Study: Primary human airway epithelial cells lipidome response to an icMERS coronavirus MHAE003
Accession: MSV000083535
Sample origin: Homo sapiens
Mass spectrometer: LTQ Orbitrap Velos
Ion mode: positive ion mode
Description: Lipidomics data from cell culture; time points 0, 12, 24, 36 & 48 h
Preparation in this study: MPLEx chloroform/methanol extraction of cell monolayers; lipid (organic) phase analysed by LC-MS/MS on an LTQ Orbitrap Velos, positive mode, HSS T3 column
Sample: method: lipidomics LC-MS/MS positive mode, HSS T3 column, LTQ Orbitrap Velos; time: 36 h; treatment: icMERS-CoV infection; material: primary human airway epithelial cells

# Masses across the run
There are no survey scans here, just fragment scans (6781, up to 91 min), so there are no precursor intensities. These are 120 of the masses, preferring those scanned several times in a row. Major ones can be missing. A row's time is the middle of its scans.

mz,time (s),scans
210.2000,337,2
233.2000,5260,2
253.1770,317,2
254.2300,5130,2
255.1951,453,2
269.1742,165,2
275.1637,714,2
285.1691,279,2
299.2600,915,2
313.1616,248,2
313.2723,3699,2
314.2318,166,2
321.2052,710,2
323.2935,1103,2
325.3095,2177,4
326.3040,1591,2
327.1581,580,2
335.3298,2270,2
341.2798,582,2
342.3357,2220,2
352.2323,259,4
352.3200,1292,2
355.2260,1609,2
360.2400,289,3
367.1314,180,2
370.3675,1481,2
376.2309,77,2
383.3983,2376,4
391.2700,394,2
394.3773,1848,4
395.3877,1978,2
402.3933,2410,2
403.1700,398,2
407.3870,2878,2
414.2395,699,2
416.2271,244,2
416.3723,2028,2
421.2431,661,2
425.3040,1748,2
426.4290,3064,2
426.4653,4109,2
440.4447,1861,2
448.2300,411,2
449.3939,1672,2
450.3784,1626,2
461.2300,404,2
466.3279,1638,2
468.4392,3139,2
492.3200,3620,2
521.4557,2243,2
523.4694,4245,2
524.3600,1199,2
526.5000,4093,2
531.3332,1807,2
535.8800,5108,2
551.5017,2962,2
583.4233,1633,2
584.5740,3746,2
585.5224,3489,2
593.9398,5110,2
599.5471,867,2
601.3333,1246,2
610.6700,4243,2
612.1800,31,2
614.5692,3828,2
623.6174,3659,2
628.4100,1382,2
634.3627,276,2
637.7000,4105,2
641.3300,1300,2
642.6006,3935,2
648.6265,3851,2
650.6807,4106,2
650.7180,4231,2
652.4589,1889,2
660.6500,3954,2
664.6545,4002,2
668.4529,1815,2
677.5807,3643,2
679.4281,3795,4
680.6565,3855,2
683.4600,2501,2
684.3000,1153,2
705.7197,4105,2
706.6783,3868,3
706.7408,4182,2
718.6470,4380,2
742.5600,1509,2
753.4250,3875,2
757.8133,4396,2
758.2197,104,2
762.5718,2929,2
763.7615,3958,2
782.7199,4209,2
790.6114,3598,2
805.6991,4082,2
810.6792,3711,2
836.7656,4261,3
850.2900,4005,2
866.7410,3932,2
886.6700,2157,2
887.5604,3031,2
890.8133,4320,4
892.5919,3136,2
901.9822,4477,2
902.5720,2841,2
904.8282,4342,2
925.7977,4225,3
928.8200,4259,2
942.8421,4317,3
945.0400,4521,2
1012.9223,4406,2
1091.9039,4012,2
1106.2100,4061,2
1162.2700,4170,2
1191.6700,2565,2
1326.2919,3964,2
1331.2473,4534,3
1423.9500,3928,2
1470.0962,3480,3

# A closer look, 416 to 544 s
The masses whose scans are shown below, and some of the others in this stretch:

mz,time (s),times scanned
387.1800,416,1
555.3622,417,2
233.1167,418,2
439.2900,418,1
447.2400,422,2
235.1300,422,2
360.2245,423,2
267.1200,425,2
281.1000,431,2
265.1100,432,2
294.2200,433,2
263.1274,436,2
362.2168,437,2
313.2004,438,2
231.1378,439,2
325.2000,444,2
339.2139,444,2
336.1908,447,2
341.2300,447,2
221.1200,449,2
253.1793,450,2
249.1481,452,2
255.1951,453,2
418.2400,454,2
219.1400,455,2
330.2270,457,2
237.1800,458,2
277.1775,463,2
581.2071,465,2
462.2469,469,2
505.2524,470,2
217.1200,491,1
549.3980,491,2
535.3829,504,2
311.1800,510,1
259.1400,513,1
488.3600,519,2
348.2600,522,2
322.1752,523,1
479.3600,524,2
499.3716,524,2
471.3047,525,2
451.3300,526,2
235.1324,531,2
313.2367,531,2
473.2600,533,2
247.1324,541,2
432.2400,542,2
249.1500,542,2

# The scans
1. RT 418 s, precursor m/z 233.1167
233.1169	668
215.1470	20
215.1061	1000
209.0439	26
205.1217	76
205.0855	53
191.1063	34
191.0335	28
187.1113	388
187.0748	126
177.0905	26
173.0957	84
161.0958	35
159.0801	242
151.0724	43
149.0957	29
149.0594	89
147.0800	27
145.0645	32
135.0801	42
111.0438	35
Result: Ion C14H17O3+, likely [M+H]+ of C14H16O3; structure open.
Annotated peaks: m/z 135.0801 C9H11O+ (C5H6O2 lost); m/z 149.0594 C9H9O2+ (C5H8O lost); m/z 159.0801 C11H11O+ (C3H6O2 lost); m/z 173.0957 C12H13O+ (C2H4O2 lost); m/z 187.0748 C12H11O2+ (C2H6O lost); m/z 187.1113 C13H15O+ (CH2O2 lost); m/z 205.0855 C12H13O3+ (C2H4 lost); m/z 205.1217 C13H17O2+ (CO lost); m/z 215.1061 C14H15O2+ (H2O lost); m/z 233.1169 precursor

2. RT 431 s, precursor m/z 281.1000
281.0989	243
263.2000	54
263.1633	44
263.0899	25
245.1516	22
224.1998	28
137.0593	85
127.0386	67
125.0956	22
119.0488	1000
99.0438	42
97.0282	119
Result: Ion formula C14H17O6+; adduct and structure open.
Annotated peaks: m/z 97.0282 C5H5O2+; m/z 99.0438 C5H7O2+; m/z 119.0488 C8H7O+; m/z 127.0386 C6H7O3+; m/z 137.0593 C8H9O2+; m/z 281.0989 precursor

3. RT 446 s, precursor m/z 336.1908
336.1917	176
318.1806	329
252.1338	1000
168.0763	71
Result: Ion C17H26N3O4+; neutral C17H25N3O4, RDBE 7; structure open.
Annotated peaks: m/z 168.0763 C7H10N3O2+; m/z 252.1338 C12H18N3O3+ (C5H8O lost); m/z 318.1806 C17H24N3O3+ (H2O lost); m/z 336.1917 precursor

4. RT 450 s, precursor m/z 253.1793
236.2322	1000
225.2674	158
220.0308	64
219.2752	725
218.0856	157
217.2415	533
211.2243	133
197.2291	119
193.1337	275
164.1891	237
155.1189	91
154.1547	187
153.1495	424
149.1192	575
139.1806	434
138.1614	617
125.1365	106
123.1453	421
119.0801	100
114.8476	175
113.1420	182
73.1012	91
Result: Ion formula C15H25O3+; adduct and structure open. A better scan would help confirm this. Some main peaks are unassigned, so the spectrum may be mixed.

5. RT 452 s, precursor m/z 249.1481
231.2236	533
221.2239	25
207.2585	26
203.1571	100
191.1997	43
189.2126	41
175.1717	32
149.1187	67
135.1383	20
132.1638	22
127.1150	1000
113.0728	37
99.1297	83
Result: Ion formula C15H21O3+; adduct and structure open. A better scan would help confirm this. Some main peaks are unassigned, so the spectrum may be mixed.

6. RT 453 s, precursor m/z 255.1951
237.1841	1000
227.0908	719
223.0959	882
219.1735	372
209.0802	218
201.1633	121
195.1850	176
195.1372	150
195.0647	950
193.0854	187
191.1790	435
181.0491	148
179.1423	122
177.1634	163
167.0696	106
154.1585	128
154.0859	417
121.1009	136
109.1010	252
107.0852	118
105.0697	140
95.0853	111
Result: Ion C15H27O3+, likely [M+H]+ of C15H26O3; structure open.

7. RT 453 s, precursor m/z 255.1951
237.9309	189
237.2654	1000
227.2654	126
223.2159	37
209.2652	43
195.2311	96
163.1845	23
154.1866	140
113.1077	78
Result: Ion formula C15H27O3+; adduct and structure open. A better scan would help confirm this. Some main peaks are unassigned, so the spectrum may be mixed.

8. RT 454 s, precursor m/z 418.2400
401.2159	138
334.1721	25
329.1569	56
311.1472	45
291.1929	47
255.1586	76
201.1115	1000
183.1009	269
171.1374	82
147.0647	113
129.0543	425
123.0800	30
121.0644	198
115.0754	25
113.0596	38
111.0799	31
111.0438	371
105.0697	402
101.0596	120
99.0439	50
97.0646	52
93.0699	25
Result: Ion formula C20H36NO8+; adduct and structure open.
Annotated peaks: m/z 97.0646 C6H9O+; m/z 99.0439 C5H7O2+; m/z 101.0596 C5H9O2+; m/z 105.0697 C8H9+; m/z 111.0438 C6H7O2+; m/z 121.0644 C8H9O+; m/z 129.0543 C6H9O3+; m/z 147.0647 C6H11O4+; m/z 171.1374 C10H19O2+; m/z 183.1009 C10H15O3+; m/z 201.1115 C10H17O4+; m/z 255.1586 C14H23O4+; m/z 291.1929 C18H27O3+; m/z 329.1569 C16H25O7+ (C4H11NO lost); m/z 401.2159 C20H33O8+ (NH3 lost)

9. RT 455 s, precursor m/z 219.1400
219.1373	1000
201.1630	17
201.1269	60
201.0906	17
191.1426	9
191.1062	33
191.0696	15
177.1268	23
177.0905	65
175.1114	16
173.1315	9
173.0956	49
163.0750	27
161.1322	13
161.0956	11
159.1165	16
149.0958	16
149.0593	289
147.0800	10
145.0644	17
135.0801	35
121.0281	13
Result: Ion C14H19O2+, likely [M+H]+ of C14H18O2; structure open.
Annotated peaks: m/z 121.0281 C7H5O2+ (C7H14 lost); m/z 135.0801 C9H11O+ (C5H8O lost); m/z 145.0644 C10H9O+ (C4H10O lost); m/z 149.0593 C9H9O2+ (C5H10 lost); m/z 149.0958 C10H13O+ (C4H6O lost); m/z 159.1165 C12H15+ (C2H4O2 lost); m/z 161.1322 C12H17+ (C2H2O2 lost); m/z 163.0750 C10H11O2+ (C4H8 lost); m/z 173.0956 C12H13O+ (C2H6O lost); m/z 175.1114 C12H15O+ (C2H4O lost); m/z 177.0905 C11H13O2+ (C3H6 lost); m/z 177.1268 C12H17O+ (C2H2O lost); m/z 191.1062 C12H15O2+ (C2H4 lost); m/z 201.1269 C14H17O+ (H2O lost); m/z 219.1373 precursor

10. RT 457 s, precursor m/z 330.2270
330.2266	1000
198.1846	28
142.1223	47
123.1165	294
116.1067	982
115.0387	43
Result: Ion C17H32NO5+, likely [M+H]+ of C17H31NO5; structure open. Likely class: Fatty Acyls.
Annotated peaks: m/z 115.0387 C5H7O3+; m/z 116.1067 C6H14NO+; m/z 123.1165 C9H15+; m/z 142.1223 C8H16NO+; m/z 330.2266 precursor
Chance of each structure for C17H31NO5 [M+H]+: COCCN1C(C)(C)CC(OC(=O)CCCC(=O)O)CC1(C)C (in silico): 9%; COCCN1C(C)(C)CC(OC(=O)CCC(=O)OC)CC1(C)C (in silico): 6%; not listed: 85%

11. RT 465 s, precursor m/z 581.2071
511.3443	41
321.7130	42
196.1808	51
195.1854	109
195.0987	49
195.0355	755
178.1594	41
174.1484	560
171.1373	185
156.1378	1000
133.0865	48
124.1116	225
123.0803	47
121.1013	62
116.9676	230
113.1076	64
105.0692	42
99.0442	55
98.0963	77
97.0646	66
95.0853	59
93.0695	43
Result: Level 4: C32H31F3N2O3S | [M+H]+.
Annotated peaks: m/z 93.0695 C7H9+; m/z 95.0853 C7H11+; m/z 97.0646 C6H9O+; m/z 98.0963 C6H12N+; m/z 99.0442 C5H7O2+; m/z 105.0692 C8H9+; m/z 113.1076 C6H13N2+; m/z 116.9676 C3FNOS+•; m/z 124.1116 C8H14N+; m/z 156.1378 C9H18NO+; m/z 171.1373 C10H19O2+; m/z 174.1484 C9H20NO2+; m/z 195.1854 C12H23N2+

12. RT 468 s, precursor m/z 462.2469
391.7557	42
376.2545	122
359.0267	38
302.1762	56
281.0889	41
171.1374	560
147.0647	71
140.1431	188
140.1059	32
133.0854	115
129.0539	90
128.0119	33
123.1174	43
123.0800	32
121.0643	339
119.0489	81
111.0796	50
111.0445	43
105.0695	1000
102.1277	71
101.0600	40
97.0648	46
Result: Tentative formulas, best first: C25H36NO7+, score 0.52. If C25H36NO7+: peaks explained: 302.1762 C18H24NO3+, 171.1374 C10H19O2+, 147.0647 C6H11O4+, 129.0539 C6H9O3+, 123.1174 C9H15+, 121.0643 C8H9O+, 119.0489 C8H7O+, 111.0796 C7H11O+, 111.0445 C6H7O2+, 105.0695 C8H9+, 97.0648 C6H9O+.

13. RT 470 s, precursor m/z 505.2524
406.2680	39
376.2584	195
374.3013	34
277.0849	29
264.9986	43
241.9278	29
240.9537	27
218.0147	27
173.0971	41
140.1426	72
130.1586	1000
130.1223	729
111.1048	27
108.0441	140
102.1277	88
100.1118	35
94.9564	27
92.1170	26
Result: Small ions: 140.1426 C9H18N+, 130.1586 C8H20N+, 102.1277 C6H16N+.

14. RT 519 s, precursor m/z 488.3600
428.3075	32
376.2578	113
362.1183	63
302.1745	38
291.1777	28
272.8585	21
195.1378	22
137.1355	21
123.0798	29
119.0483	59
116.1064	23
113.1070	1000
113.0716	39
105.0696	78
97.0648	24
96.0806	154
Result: Small ions: 113.1070 C6H13N2+, 105.0696 C8H9+, 96.0806 C6H10N+.

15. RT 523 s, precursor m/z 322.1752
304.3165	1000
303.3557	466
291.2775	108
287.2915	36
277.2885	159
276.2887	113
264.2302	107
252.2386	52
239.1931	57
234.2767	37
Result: Ion formula probably C16H24N3O4+.

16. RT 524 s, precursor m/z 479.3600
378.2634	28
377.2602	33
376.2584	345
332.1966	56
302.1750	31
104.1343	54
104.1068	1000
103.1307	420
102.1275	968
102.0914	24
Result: Small ions: 104.1068 C5H14NO+, 102.1275 C6H16N+. Often a marker: 104.1068 (choline); isomers are possible.

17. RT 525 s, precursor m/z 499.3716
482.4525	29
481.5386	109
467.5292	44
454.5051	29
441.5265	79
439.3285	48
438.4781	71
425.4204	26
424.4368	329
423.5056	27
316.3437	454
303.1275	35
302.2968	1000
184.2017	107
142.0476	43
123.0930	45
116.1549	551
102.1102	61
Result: Ion formula C27H51N2O6+; adduct and structure open. A better scan would help confirm this.

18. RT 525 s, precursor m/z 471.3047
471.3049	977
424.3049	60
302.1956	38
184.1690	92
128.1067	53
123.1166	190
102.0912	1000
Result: Ion C24H43N2O7+, likely [M+H]+ of C24H42N2O7; structure open.
Annotated peaks: m/z 102.0912 C5H12NO+; m/z 123.1166 C9H15+; m/z 128.1067 C7H14NO+; m/z 184.1690 C11H22NO+; m/z 471.3049 precursor

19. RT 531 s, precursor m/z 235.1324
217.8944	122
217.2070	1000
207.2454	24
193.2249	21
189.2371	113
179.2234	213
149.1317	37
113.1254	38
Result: Ion formula probably C14H19O3+. A better scan would help confirm this. Some main peaks are unassigned, so the spectrum may be mixed.

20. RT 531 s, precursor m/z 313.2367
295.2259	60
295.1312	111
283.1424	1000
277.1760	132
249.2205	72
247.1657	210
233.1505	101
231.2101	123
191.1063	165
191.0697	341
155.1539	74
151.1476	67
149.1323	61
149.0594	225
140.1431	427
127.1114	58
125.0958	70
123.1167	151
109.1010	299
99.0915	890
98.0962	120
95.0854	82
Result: Small ions: 155.1539 C9H19N2+, 151.1476 C11H19+, 149.1323 C11H17+, 140.1431 C9H18N+, 123.1167 C9H15+, 109.1010 C8H13+, 99.0915 C5H11N2+, 98.0962 C6H12N+, 95.0854 C7H11+.

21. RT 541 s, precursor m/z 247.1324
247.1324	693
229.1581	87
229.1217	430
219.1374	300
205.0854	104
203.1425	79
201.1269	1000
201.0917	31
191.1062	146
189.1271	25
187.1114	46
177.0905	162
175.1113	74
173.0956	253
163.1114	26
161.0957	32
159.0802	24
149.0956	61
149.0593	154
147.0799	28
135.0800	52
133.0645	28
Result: Ion C15H19O3+, likely [M+H]+ of C15H18O3; structure open.
Annotated peaks: m/z 135.0800 C9H11O+; m/z 149.0593 C9H9O2+ (C6H10O lost); m/z 149.0956 C10H13O+ (C5H6O2 lost); m/z 173.0956 C12H13O+ (C3H6O2 lost); m/z 175.1113 C12H15O+ (C3H4O2 lost); m/z 177.0905 C11H13O2+ (C4H6O lost); m/z 187.1114 C13H15O+ (C2H4O2 lost); m/z 191.1062 C12H15O2+ (C3H4O lost); m/z 201.1269 C14H17O+ (CH2O2 lost); m/z 203.1425 C14H19O+ (CO2 lost); m/z 205.0854 C12H13O3+ (C3H6 lost); m/z 219.1374 C14H19O2+ (CO lost); m/z 229.1217 C15H17O2+ (H2O lost); m/z 247.1324 precursor
Chance of each structure for C15H18O3 [M+H]+: Leucodin, CC1=CC(=O)C2=C(C)CCC3C(C)C(=O)OC3C12: 15%; Cc1cc(O)c(C)c2c1CCC1C(C)C(=O)OC21: 4%; not listed: 81%

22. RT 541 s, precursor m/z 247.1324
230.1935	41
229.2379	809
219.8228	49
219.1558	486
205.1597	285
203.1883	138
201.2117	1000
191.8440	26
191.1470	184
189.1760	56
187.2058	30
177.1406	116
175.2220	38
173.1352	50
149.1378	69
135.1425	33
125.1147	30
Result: Ion formula C15H19O3+; adduct and structure open. A better scan would help confirm this. Some main peaks are unassigned, so the spectrum may be mixed.

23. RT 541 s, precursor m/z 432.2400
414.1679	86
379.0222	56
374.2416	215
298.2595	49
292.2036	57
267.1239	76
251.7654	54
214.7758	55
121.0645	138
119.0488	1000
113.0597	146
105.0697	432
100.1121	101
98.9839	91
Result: Small ions: 113.0597 C6H9O2+, 105.0697 C8H9+, 100.1121 C6H14N+.

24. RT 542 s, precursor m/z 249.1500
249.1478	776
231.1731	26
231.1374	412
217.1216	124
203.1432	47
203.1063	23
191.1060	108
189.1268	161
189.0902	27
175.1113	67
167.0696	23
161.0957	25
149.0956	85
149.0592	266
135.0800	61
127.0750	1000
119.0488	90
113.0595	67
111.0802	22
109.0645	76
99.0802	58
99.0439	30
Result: Ion C15H21O3+, likely [M+H]+ of C15H20O3; structure open.
Annotated peaks: m/z 99.0802 C6H11O+; m/z 109.0645 C7H9O+; m/z 113.0595 C6H9O2+; m/z 119.0488 C8H7O+; m/z 127.0750 C7H11O2+; m/z 135.0800 C9H11O+; m/z 149.0592 C9H9O2+; m/z 149.0956 C10H13O+; m/z 175.1113 C12H15O+ (C3H6O2 lost); m/z 189.1268 C13H17O+ (C2H4O2 lost); m/z 191.1060 C12H15O2+ (C3H6O lost); m/z 203.1432 C14H19O+ (CH2O2 lost); m/z 217.1216 C14H17O2+ (CH4O lost); m/z 231.1374 C15H19O2+ (H2O lost); m/z 249.1478 precursor

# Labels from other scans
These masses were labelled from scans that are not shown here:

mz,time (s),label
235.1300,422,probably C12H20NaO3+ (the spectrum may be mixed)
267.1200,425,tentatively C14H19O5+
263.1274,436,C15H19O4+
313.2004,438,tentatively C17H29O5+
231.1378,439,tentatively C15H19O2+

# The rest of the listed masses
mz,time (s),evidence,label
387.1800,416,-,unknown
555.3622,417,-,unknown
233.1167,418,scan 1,probably C14H16O3 [M+H]+
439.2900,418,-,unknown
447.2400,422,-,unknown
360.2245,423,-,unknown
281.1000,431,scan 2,C14H17O6+
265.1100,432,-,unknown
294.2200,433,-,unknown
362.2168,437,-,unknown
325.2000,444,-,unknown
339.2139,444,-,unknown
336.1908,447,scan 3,C17H26N3O4+
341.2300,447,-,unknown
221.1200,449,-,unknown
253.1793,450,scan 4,probably C15H25O3+ (the spectrum may be mixed)
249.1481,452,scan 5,probably C15H21O3+ (the spectrum may be mixed)
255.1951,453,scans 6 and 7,probably C15H26O3 [M+H]+
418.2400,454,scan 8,C20H36NO8+
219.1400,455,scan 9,probably C14H18O2 [M+H]+
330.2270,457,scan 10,probably C17H31NO5 [M+H]+
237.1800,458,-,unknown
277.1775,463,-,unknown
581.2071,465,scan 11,probably C32H31F3N2O3S [M+H]+
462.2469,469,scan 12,unknown
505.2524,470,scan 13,unknown
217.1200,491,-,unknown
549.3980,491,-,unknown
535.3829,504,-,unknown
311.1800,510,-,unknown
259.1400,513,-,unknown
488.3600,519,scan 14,unknown
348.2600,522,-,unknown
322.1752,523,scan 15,tentatively C16H24N3O4+
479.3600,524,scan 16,unknown
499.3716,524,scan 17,probably C27H51N2O6+
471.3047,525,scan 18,probably C24H42N2O7 [M+H]+
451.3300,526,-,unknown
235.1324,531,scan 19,tentatively C14H19O3+ (the spectrum may be mixed)
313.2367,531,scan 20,unknown
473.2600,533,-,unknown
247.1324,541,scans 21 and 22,probably C15H18O3 [M+H]+
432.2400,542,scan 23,unknown
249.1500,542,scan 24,probably C15H20O3 [M+H]+